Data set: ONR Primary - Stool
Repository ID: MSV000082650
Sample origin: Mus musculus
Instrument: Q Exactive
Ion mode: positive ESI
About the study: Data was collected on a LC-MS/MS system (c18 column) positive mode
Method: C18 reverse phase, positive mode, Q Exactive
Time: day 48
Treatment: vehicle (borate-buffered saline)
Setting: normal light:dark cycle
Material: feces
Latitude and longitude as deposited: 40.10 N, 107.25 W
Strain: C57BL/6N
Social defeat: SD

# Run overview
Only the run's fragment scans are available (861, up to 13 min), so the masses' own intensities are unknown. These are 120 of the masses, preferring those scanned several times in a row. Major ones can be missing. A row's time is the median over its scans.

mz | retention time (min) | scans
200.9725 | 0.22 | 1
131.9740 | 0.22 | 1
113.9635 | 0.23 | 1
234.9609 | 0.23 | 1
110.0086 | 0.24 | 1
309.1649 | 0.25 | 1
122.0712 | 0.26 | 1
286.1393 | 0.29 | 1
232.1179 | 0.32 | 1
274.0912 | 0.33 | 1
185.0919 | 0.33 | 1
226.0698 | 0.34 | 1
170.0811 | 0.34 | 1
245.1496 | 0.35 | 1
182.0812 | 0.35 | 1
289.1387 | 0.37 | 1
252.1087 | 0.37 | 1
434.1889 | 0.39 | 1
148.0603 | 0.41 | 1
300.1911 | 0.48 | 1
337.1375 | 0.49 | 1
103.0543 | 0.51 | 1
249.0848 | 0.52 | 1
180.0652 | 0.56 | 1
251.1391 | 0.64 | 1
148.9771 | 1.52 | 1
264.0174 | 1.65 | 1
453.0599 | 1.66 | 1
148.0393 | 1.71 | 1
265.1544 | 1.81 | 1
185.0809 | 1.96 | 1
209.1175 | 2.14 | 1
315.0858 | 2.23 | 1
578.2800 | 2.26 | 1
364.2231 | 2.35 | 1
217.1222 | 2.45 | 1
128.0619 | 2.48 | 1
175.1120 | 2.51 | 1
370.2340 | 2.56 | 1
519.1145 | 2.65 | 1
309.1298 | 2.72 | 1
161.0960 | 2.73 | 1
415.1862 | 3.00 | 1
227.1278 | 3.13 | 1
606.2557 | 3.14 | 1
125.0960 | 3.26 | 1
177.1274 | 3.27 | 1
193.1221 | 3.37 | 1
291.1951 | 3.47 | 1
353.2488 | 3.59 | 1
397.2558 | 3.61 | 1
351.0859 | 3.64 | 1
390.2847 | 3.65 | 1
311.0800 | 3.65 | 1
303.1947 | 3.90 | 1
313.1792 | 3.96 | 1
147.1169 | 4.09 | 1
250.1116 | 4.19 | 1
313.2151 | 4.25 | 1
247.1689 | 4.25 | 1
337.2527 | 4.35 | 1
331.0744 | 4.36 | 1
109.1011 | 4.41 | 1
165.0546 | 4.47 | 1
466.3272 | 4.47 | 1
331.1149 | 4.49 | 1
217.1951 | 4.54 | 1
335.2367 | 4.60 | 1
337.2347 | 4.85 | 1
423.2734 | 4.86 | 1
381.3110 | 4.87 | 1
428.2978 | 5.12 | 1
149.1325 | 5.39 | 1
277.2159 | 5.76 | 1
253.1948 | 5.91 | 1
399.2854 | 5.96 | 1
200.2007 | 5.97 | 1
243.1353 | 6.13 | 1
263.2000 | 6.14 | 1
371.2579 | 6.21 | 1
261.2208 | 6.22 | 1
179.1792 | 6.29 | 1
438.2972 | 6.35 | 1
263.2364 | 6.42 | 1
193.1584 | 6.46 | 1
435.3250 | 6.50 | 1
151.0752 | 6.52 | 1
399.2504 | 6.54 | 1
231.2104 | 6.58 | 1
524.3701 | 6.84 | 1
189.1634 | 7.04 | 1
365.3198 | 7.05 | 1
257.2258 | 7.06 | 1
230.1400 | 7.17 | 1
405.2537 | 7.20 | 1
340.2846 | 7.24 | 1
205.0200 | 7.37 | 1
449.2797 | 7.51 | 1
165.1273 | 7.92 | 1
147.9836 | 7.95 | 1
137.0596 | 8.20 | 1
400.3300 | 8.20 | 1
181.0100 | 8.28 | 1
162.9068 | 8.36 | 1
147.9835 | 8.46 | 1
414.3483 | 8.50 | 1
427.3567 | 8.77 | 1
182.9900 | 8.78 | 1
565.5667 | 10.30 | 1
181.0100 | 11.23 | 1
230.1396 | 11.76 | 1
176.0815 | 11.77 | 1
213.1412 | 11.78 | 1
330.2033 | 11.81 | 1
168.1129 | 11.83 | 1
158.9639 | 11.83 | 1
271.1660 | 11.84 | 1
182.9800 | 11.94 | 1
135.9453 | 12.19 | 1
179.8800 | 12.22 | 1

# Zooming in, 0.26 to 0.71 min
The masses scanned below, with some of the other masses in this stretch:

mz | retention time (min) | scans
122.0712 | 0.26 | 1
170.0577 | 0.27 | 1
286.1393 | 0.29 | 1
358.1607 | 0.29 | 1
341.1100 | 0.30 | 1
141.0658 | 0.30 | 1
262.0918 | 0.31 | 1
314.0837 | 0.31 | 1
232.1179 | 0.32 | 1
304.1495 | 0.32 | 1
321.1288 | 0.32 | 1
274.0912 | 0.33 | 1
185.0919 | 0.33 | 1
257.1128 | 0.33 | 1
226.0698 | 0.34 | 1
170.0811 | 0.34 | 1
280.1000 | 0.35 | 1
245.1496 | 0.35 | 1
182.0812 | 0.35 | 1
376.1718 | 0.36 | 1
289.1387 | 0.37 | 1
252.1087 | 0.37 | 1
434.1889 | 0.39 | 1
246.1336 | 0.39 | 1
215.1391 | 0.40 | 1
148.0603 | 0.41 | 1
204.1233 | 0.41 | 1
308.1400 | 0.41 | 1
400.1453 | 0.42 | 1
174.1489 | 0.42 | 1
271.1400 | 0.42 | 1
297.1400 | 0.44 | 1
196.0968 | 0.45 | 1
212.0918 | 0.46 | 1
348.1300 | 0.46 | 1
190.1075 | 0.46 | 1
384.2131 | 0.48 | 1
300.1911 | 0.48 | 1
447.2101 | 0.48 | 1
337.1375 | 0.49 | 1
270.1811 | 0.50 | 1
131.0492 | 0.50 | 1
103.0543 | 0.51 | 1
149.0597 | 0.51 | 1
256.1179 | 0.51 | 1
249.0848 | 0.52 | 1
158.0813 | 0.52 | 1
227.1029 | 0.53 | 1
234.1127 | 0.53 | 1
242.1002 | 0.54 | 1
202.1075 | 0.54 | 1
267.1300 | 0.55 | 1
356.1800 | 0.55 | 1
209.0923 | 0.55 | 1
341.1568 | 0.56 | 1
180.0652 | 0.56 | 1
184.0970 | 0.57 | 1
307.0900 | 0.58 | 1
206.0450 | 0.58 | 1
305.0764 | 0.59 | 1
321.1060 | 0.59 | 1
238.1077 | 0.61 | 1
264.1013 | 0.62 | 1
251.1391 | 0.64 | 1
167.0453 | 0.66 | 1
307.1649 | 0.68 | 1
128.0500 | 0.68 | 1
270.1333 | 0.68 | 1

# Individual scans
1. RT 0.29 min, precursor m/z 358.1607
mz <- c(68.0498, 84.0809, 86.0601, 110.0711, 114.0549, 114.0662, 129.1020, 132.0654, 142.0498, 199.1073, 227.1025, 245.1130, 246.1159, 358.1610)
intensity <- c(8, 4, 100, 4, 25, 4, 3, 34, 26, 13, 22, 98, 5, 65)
Likely formula C15H23N3O7 ([M+H]+, ion C15H24N3O7+). (p = 1.00). Class: Carboxylic acids and derivatives.
Peak assignments:
68.0498 = C4H6N+
84.0809 = C5H10N+
86.0601 = C4H8NO+
114.0549 = C5H8NO2+
114.0662 = C4H8N3O+
132.0654 = C5H10NO3+
142.0498 = C6H8NO3+
199.1073 = C9H15N2O3+
227.1025 = C10H15N2O4+
245.1130 = C10H17N2O5+
358.1610 = precursor
Possible structures for C15H23N3O7 [M+H]+ (probability):
0.23 O=C(O)C1CC(O)CN1C(=O)C1CC(O)CN1C(=O)C1CC(O)CN1
0.04 CCC(=O)NCC(=O)N1CC(O)CC1C(=O)N1CC(O)CC1C(=O)O (in silico)
0.73 something else

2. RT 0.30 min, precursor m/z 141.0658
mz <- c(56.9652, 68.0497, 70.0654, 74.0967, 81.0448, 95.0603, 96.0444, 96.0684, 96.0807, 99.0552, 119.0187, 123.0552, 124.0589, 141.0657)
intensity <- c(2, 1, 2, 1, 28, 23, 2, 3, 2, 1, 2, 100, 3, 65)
Ion formula C6H9N2O2+; adduct and structure open. (p = 1.00). Class: Azoles.
Peak assignments:
81.0448 = C4H5N2+
95.0603 = C5H7N2+
123.0552 = C6H7N2O+
141.0657 = precursor

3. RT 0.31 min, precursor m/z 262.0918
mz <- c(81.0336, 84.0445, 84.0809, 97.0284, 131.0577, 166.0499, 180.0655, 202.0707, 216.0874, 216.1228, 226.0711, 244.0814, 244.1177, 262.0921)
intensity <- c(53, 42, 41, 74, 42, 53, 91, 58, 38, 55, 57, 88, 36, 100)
Ion formula C10H16NO7+; adduct and structure open. (p = 0.94).
Peak assignments:
81.0336 = C5H5O+
84.0445 = C4H6NO+
84.0809 = C5H10N+
97.0284 = C5H5O2+
166.0499 = C8H8NO3+
180.0655 = C9H10NO3+
202.0707 = C8H12NO5+
216.0874 = C9H14NO5+
226.0711 = C10H12NO5+
244.0814 = C10H14NO6+
262.0921 = precursor

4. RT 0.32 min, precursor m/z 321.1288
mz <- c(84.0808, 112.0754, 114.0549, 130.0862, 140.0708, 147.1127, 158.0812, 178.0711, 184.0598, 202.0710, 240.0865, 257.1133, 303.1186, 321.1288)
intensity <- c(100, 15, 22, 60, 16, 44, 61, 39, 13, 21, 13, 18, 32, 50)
Likely formula C12H20N2O8 ([M+H]+, ion C12H21N2O8+). (p = 0.94). Class: Carboxylic acids and derivatives.
Peak assignments:
84.0808 = C5H10N+
112.0754 = C6H10NO+
114.0549 = C5H8NO2+
130.0862 = C6H12NO2+
140.0708 = C7H10NO2+
147.1127 = C6H15N2O2+
158.0812 = C7H12NO3+
178.0711 = C6H12NO5+
184.0598 = C8H10NO4+
202.0710 = C8H12NO5+
240.0865 = C11H14NO5+
257.1133 = C11H17N2O5+
303.1186 = C12H19N2O7+
321.1288 = precursor
Possible structures for C12H20N2O8 [M+H]+ (probability):
0.14 Mugineic acid, O=C(O)C(O)CCNC(C(=O)O)C(O)CN1CCC1C(=O)O
0.86 something else

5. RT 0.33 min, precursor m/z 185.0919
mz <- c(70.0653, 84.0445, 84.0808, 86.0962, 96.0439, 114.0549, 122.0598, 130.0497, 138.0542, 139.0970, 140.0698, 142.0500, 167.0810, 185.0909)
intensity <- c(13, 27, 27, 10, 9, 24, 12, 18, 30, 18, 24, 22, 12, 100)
Ion formula C8H13N2O3+; adduct and structure open. (p = 0.99).
Peak assignments:
70.0653 = C4H8N+
84.0445 = C4H6NO+
84.0808 = C5H10N+
86.0962 = C5H12N+
96.0439 = C5H6NO+
114.0549 = C5H8NO2+
122.0598 = C7H8NO+
130.0497 = C5H8NO3+
138.0542 = C7H8NO2+
140.0698 = C7H10NO2+
142.0500 = C6H8NO3+
167.0810 = C8H11N2O2+
185.0909 = precursor

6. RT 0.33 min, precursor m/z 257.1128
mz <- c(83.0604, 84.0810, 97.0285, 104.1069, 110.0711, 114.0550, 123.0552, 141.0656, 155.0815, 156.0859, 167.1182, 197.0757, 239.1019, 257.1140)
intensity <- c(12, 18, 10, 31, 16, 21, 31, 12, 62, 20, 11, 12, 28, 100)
Best ion formula, uncertain: C11H17N2O5+. (p = 0.77).
Peak assignments:
83.0604 = C4H7N2+
84.0810 = C5H10N+
97.0285 = C5H5O2+
104.1069 = C5H14NO+
114.0550 = C5H8NO2+
123.0552 = C6H7N2O+
141.0656 = C6H9N2O2+
155.0815 = C7H11N2O2+
167.1182 = C9H15N2O+
239.1019 = C11H15N2O4+
257.1140 = precursor

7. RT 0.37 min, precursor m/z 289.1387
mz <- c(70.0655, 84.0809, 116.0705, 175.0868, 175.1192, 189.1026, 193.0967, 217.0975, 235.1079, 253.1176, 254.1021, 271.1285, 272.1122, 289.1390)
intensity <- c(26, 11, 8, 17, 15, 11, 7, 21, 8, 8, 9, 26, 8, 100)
Likely formula C12H20N2O6 ([M+H]+, ion C12H21N2O6+). (p = 0.96).
Peak assignments:
70.0655 = C4H8N+
84.0809 = C5H10N+
116.0705 = C5H10NO2+
175.0868 = C10H11N2O+
189.1026 = C11H13N2O+
193.0967 = C10H13N2O2+
217.0975 = C12H13N2O2+
235.1079 = C12H15N2O3+
253.1176 = C12H17N2O4+
254.1021 = C12H16NO5+
271.1285 = C12H19N2O5+
272.1122 = C12H18NO6+
289.1390 = precursor
Possible structures for C12H20N2O6 [M+H]+ (probability):
0.09 4-[6-(2,3,4-trihydroxybutyl)pyrazin-2-yl]butane-1,2,3-triol, OCC(O)C(O)Cc1cncc(CC(O)C(O)CO)n1
0.08 4-[5-(2,3,4-trihydroxybutyl)pyrazin-2-yl]butane-1,2,3-triol, OCC(O)C(O)Cc1cnc(CC(O)C(O)CO)cn1 (in silico)
0.04 1-[5-(3,4-dihydroxybutyl)pyrazin-2-yl]butane-1,2,3,4-tetrol, OCC(O)CCc1cnc(C(O)C(O)C(O)CO)cn1
0.79 something else

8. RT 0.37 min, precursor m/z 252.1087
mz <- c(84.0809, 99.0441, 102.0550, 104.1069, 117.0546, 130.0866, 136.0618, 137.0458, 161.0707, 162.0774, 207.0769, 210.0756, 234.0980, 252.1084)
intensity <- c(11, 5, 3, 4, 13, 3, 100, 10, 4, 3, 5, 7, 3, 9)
[M+H]+ of C10H13N5O3. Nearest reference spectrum Deoxyadenosine, Nc1ncnc2c1ncn2C1CC(O)C(CO)O1; the fit is partial, so an isomer is as likely.
Peak assignments:
99.0441 = C5H7O2+
117.0546 = C5H9O3+
136.0618 = C5H6N5+
252.1084 = precursor

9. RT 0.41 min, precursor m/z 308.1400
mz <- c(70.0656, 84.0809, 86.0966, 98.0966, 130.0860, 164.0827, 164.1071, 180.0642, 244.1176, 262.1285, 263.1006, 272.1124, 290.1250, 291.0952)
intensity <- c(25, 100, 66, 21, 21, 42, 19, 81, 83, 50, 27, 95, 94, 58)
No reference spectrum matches. Formula: undetermined. Fragments with one fitting formula: 164.1071 C10H14NO+, 98.0966 C6H12N+, 86.0966 C5H12N+, 84.0809 C5H10N+, 70.0656 C4H8N+.

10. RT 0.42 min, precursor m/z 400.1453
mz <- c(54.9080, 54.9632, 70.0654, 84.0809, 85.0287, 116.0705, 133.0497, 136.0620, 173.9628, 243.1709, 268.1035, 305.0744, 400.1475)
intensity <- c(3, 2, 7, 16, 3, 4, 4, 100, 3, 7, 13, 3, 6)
Likely formula C15H21N5O8 ([M+H]+, ion C15H22N5O8+). (p = 0.97). Class: Purine nucleosides.
Peak assignments:
70.0654 = C4H8N+
84.0809 = C5H10N+
133.0497 = C5H9O4+
136.0620 = C5H6N5+
268.1035 = C10H14N5O4+
400.1475 = precursor
Possible structures for C15H21N5O8 [M+H]+ (probability):
0.17 Nc1ncnc2c1ncn2C1OC(COC2OC(CO)C(O)C2O)C(O)C1O
0.12 Nc1ncnc2c1ncn2C1OC(CO)C(O)C1OC1OC(CO)C(O)C1O
0.12 OCC1OC(Nc2ncnc3c2ncn3C2OC(CO)C(O)C2O)C(O)C1O
0.05 Nc1ncnc2c1ncn2C1OC(CO)C(OC2OC(CO)C(O)C2O)C1O
0.03 N=c1c2ncn(C3OC(CO)C(O)C3O)c2ncn1C1OC(CO)C(O)C1O
0.51 something else

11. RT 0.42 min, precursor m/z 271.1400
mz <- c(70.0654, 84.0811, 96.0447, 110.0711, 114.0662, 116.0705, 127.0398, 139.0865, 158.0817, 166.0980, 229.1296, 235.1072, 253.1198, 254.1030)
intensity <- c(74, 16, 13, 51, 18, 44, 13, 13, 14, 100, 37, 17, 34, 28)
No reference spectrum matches. Tentative formulas, best first: C11H19N4O4+ 0.26. Mass differences fit C2H2O to 229.1296. Fragments with one fitting formula: 158.0817 C7H12NO3+, 139.0865 C7H11N2O+, 116.0705 C5H10NO2+, 114.0662 C4H8N3O+, 110.0711 C5H8N3+, 96.0447 C5H6NO+, 84.0811 C5H10N+, 70.0654 C4H8N+.

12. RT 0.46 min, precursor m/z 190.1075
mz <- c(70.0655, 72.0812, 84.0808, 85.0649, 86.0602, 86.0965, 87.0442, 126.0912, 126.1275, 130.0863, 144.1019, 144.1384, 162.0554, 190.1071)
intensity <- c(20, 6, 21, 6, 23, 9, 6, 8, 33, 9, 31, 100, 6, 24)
Ion formula C8H16NO4+; adduct and structure open.

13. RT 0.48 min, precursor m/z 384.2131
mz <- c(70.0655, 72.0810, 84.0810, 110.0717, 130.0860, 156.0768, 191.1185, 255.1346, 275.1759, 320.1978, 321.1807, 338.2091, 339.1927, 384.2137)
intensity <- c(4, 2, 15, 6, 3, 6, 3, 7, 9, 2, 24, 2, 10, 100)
Likely formula C18H29N3O6 ([M+H]+, ion C18H30N3O6+). (p = 0.96).
Peak assignments:
70.0655 = C4H8N+
72.0810 = C4H10N+
84.0810 = C5H10N+
110.0717 = C5H8N3+
130.0860 = C6H12NO2+
156.0768 = C6H10N3O2+
191.1185 = C11H15N2O+
255.1346 = C12H19N2O4+
275.1759 = C16H23N2O2+
320.1978 = C17H26N3O3+
321.1807 = C17H25N2O4+
339.1927 = C17H27N2O5+
384.2137 = precursor

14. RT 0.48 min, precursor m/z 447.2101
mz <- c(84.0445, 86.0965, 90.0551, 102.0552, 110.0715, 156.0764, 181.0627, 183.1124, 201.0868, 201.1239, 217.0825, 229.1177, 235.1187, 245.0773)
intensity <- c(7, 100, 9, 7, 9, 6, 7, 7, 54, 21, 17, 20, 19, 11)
Likely formula C18H30N4O9 ([M+H]+, ion C18H31N4O9+). (p = 0.96). Class: Polypeptides.
Peak assignments:
84.0445 = C4H6NO+
86.0965 = C5H12N+
90.0551 = C3H8NO2+
102.0552 = C4H8NO2+
110.0715 = C5H8N3+
156.0764 = C6H10N3O2+
183.1124 = C9H15N2O2+
201.0868 = C8H13N2O4+
201.1239 = C9H17N2O3+
217.0825 = C8H13N2O5+
229.1177 = C10H17N2O4+
245.0773 = C9H13N2O6+
Possible structures for C18H30N4O9 [M+H]+ (probability):
0.15 CCC(C)C(N)C(=O)NC(CC(=O)O)C(=O)NC(CCC(=O)O)C(=O)NC(C)C(=O)O (in silico)
0.85 something else

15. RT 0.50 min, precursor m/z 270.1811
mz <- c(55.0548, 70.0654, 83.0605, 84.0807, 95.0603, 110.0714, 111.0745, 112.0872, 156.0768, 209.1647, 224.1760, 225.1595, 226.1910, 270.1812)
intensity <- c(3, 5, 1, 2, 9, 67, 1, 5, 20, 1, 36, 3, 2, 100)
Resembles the [M+H]+ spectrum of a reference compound (CCCCCC(CC)NC(Cc1cnc[nH]1)C(=O)O, m/z 268.2020); the precursor differs by +O -CH2. Likely C13H23N3O3, observed as [M+H]+.
Peak assignments:
83.0605 = C4H7N2+
95.0603 = C5H7N2+
110.0714 = C5H8N3+
112.0872 = C5H10N3+
156.0768 = C6H10N3O2+
224.1760 = C12H22N3O+
226.1910 = C12H24N3O+
270.1812 = precursor

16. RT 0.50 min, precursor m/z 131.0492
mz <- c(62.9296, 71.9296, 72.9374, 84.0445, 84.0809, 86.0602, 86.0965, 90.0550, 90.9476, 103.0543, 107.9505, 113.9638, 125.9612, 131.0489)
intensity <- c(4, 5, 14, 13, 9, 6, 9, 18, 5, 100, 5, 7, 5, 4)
Ion formula C9H7O+; adduct and structure open. (p = 1.00).
Peak assignments:
103.0543 = C8H7+
131.0489 = precursor
Possible structures for C9H8O2 [M+H-H2O]+ (probability):
0.14 Cinnamic acid, O=C(O)C=Cc1ccccc1
0.86 something else

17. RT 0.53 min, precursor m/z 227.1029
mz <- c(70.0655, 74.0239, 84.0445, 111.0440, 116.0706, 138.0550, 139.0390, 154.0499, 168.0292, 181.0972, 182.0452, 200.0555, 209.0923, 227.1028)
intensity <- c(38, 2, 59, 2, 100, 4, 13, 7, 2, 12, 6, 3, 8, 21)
C10H14N2O4, seen as [M+H]+. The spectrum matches PyroGlu-Pro, O=C1CCC(C(=O)N2CCCC2C(=O)O)N1 (MSI level 2). A positional isomer or stereoisomer could give the same spectrum.
Peak assignments:
70.0655 = C4H8N+ pyrrolinium (proline/pyrrolidine immonium)
84.0445 = C4H6NO+
116.0706 = C5H10NO2+
138.0550 = C7H8NO2+
139.0390 = C7H7O3+
154.0499 = C7H8NO3+
181.0972 = C9H13N2O2+
182.0452 = C8H8NO4+
209.0923 = C10H13N2O3+
227.1028 = precursor

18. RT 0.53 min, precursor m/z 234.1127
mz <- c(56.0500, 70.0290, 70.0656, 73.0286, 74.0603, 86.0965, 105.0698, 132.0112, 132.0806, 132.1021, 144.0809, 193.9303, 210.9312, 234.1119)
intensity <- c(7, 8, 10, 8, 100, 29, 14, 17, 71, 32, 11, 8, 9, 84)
Best ion formula, uncertain: C13H16NO3+. (p = 0.52).
Peak assignments:
56.0500 = C3H6N+
70.0290 = C3H4NO+
70.0656 = C4H8N+
73.0286 = C3H5O2+
74.0603 = C3H8NO+
86.0965 = C5H12N+
105.0698 = C8H9+
132.0806 = C9H10N+
144.0809 = C10H10N+
234.1119 = precursor

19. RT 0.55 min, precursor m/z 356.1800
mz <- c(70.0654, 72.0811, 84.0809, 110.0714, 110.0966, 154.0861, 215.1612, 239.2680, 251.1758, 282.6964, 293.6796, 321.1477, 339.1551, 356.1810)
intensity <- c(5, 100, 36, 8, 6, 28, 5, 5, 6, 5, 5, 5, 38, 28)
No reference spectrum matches. Tentative formulas, best first: C16H26N3O6+ 0.71. Assuming C16H26N3O6+: fragments: 339.1551 C16H23N2O6+, 251.1758 C14H23N2O2+, 154.0861 C8H12NO2+, 110.0966 C7H12N+, 110.0714 C5H8N3+, 84.0809 C5H10N+, 72.0811 C4H10N+, 70.0654 C4H8N+.

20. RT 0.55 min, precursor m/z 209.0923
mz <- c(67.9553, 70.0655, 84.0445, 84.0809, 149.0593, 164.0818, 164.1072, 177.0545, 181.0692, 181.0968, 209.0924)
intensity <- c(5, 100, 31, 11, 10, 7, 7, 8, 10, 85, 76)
Elutes with scan 17, and the two masses fit one molecule, C10H14N2O4, as [M+H]+ there and [M+H-H2O]+ here. The ion is then C10H13N2O3+.
Peak assignments:
70.0655 = C4H8N+
84.0445 = C4H6NO+
84.0809 = C5H10N+
149.0593 = C9H9O2+
181.0968 = C9H13N2O2+
209.0924 = precursor
Possible structures (probability):
0.21 1,7-diazatricyclo[7.3.0.03,7]dodecane-2,6,8-trione, O=C1C2CCC(=O)N2C(=O)C2CCCN12 as [M+H]+
0.10 Cyclo(Pro-Glu), O=C(O)CCC1NC(=O)C2CCCN2C1=O as [M+H-H2O]+
0.06 PyroGlu-Pro, O=C1CCC(C(=O)N2CCCC2C(=O)O)N1 as [M+H-H2O]+
0.63 something else

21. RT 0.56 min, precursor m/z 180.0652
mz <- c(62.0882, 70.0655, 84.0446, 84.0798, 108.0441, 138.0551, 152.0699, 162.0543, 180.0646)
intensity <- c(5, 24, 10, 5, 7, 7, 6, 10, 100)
Ion formula C9H10NO3+; adduct and structure open. (p = 1.00).
Peak assignments:
84.0446 = C4H6NO+
108.0441 = C6H6NO+
138.0551 = C7H8NO2+
152.0699 = C8H10NO2+
162.0543 = C9H8NO2+
180.0646 = precursor

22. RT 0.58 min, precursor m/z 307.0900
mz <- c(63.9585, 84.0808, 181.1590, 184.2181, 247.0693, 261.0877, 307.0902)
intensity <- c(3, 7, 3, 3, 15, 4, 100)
Best ion formula, uncertain: C12H16N2NaO6+. This scan alone may not settle the call. (p = 0.70).
Peak assignments:
84.0808 = C5H10N+
247.0693 = C10H12N2NaO4+
307.0902 = precursor

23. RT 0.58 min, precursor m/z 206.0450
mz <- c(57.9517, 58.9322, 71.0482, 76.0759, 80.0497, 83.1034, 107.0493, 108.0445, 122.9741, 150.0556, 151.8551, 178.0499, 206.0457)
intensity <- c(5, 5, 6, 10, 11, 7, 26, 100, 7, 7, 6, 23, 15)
Best ion formula, uncertain: C10H8NO4+. (p = 0.88).
Peak assignments:
107.0493 = C7H7O+
108.0445 = C6H6NO+
150.0556 = C8H8NO2+
178.0499 = C9H8NO3+
206.0457 = precursor
Possible structures for C10H7NO4 [M+H]+ (probability):
0.41 xanthurenic acid, O=C(O)c1cc(O)c2cccc(O)c2n1
0.59 something else

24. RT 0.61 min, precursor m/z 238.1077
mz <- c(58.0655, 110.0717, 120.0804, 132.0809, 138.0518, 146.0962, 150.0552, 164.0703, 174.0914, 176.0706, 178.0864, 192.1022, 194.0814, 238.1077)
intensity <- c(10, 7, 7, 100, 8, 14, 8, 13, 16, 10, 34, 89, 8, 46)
Likely formula C12H15NO4 ([M+H]+, ion C12H16NO4+). (p = 0.96). Class: Carboxylic acids and derivatives.
Peak assignments:
58.0655 = C3H8N+
120.0804 = C8H10N+
132.0809 = C9H10N+
146.0962 = C10H12N+
150.0552 = C8H8NO2+
164.0703 = C9H10NO2+
174.0914 = C11H12NO+
176.0706 = C10H10NO2+
178.0864 = C10H12NO2+
192.1022 = C11H14NO2+
194.0814 = C10H12NO3+
238.1077 = precursor
Possible structures for C12H15NO4 [M+H]+ (probability):
0.22 2-(2-carboxyethylamino)-3-phenylpropanoic acid, O=C(O)CCNC(Cc1ccccc1)C(=O)O (in silico)
0.78 something else

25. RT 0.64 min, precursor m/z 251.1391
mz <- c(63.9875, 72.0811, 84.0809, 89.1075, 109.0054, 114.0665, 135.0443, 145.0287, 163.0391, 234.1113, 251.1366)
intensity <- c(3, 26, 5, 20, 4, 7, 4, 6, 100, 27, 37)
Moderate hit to Caffeoyl putrescin, NCCCCNC(=O)C=Cc1ccc(O)c(O)c1; C13H18N2O3 as [M+H]+. The formula is firmer than the structure. Class: Phenylpropanoids and polyketides / Cinnamic acids and derivatives.
Peak assignments:
72.0811 = C4H10N+
89.1075 = C4H13N2+
135.0443 = C8H7O2+
163.0391 = C9H7O3+
251.1366 = precursor

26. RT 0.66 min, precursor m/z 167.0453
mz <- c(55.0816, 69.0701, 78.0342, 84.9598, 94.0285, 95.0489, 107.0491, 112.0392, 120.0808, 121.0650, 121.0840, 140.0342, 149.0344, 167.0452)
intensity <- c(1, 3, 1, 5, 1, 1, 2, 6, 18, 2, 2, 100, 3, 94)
Likely formula C7H6N2O3 ([M+H]+, ion C7H7N2O3+). (p = 0.98). Class: Pyridines and derivatives.
Peak assignments:
112.0392 = C5H6NO2+
140.0342 = C6H6NO3+
167.0452 = precursor

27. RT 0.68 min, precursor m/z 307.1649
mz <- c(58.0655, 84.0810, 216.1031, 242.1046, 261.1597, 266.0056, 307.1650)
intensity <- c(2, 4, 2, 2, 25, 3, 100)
Ion formula C16H23N2O4+; adduct and structure open. (p = 0.99).
Peak assignments:
58.0655 = C3H8N+
84.0810 = C5H10N+
261.1597 = C15H21N2O2+
307.1650 = precursor

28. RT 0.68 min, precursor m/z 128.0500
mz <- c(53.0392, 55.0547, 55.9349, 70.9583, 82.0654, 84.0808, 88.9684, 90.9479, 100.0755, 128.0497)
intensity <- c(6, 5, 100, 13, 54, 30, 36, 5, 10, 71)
Best ion formula, uncertain: C9H6N+. This ion alone may not settle the call. Some main peaks are unassigned, so the spectrum may be mixed.

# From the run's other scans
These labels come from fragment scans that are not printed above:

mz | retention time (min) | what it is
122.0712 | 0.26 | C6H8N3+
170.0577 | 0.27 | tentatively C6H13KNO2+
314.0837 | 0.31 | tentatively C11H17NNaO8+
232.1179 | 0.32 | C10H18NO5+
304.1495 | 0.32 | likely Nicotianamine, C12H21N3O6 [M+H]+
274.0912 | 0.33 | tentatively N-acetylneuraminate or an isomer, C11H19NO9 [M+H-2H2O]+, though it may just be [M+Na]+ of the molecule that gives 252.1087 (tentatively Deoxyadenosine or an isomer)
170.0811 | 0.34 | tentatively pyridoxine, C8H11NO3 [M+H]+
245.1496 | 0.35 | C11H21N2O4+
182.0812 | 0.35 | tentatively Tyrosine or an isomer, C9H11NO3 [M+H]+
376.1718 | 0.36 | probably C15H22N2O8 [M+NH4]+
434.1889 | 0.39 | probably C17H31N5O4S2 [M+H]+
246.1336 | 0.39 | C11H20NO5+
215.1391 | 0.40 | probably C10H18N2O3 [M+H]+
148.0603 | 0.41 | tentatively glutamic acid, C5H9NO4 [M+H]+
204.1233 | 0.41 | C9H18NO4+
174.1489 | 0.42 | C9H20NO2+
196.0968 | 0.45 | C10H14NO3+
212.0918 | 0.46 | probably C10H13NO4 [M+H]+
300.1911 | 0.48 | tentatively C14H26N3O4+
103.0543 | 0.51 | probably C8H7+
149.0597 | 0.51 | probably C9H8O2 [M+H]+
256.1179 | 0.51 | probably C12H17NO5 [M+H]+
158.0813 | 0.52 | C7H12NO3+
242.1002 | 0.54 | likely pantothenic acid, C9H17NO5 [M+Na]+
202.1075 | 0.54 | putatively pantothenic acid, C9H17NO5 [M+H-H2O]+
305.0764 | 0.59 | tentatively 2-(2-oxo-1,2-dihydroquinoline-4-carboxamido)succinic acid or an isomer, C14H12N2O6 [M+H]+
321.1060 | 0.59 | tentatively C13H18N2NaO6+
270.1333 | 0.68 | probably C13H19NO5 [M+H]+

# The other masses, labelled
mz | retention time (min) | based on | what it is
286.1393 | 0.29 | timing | probably [M+H-H2O]+ of the molecule that gives 304.1495 (likely Nicotianamine)
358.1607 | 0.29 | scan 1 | probably C15H23N3O7 [M+H]+
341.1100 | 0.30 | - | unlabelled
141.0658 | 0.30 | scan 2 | C6H9N2O2+
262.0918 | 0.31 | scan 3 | C10H16NO7+
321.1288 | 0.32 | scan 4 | probably C12H20N2O8 [M+H]+
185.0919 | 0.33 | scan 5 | C8H13N2O3+
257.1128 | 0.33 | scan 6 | tentatively C11H17N2O5+
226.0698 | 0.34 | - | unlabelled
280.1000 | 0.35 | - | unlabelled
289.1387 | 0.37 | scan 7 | probably C12H20N2O6 [M+H]+
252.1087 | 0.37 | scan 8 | tentatively Deoxyadenosine or an isomer, C10H13N5O3 [M+H]+
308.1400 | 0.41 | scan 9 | unlabelled
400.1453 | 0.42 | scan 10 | probably C15H21N5O8 [M+H]+
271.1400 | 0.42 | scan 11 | unlabelled
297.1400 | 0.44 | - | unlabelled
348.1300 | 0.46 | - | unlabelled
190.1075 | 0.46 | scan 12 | probably C8H16NO4+
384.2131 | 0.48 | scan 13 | probably C18H29N3O6 [M+H]+
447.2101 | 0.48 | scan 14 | probably C18H30N4O9 [M+H]+
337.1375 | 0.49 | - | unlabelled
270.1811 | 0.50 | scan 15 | probably C13H23N3O3 [M+H]+
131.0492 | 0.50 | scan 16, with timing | probably [M+H-H2O]+ of the molecule that gives 149.0597 (C9H8O2)
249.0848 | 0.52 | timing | probably [M+Na]+ of the molecule that gives 227.1029 (putatively PyroGlu-Pro)
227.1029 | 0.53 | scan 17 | putatively PyroGlu-Pro, C10H14N2O4 [M+H]+
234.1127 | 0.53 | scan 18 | tentatively C13H16NO3+
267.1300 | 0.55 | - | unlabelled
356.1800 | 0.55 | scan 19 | unlabelled
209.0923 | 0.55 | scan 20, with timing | probably [M+H-H2O]+ of the molecule that gives 227.1029 (putatively PyroGlu-Pro)
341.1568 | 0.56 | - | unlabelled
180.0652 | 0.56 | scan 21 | C9H10NO3+
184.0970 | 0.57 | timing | probably [M+H-2H2O]+ of the molecule that gives 202.1075 (putatively pantothenic acid)
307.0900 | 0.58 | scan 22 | tentatively C12H16N2NaO6+
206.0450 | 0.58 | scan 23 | tentatively C10H8NO4+
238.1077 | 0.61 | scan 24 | probably C12H15NO4 [M+H]+
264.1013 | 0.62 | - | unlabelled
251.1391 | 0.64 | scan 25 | tentatively Caffeoyl putrescin or an isomer, C13H18N2O3 [M+H]+
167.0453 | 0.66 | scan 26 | probably C7H6N2O3 [M+H]+
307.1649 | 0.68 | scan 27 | C16H23N2O4+
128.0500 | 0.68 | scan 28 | tentatively C9H6N+ (the spectrum may be mixed)

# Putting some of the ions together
- At 0.32 min, 2 masses probably come from one molecule, likely Nicotianamine (C12H21N3O6): 304.1495 [M+H]+ and 286.1393 [M+H-H2O]+.
- At 0.51 min, 2 masses probably come from one molecule, C9H8O2: 149.0597 [M+H]+ and 131.0492 [M+H-H2O]+.
- At 0.53 min, 3 masses probably come from one molecule, putatively PyroGlu-Pro (C10H14N2O4): 227.1029 [M+H]+, 249.0848 [M+Na]+ and 209.0923 [M+H-H2O]+.
- At 0.54 min, 2 masses probably come from one molecule, putatively pantothenic acid (C9H17NO5): 202.1075 [M+H-H2O]+ and 184.0970 [M+H-2H2O]+.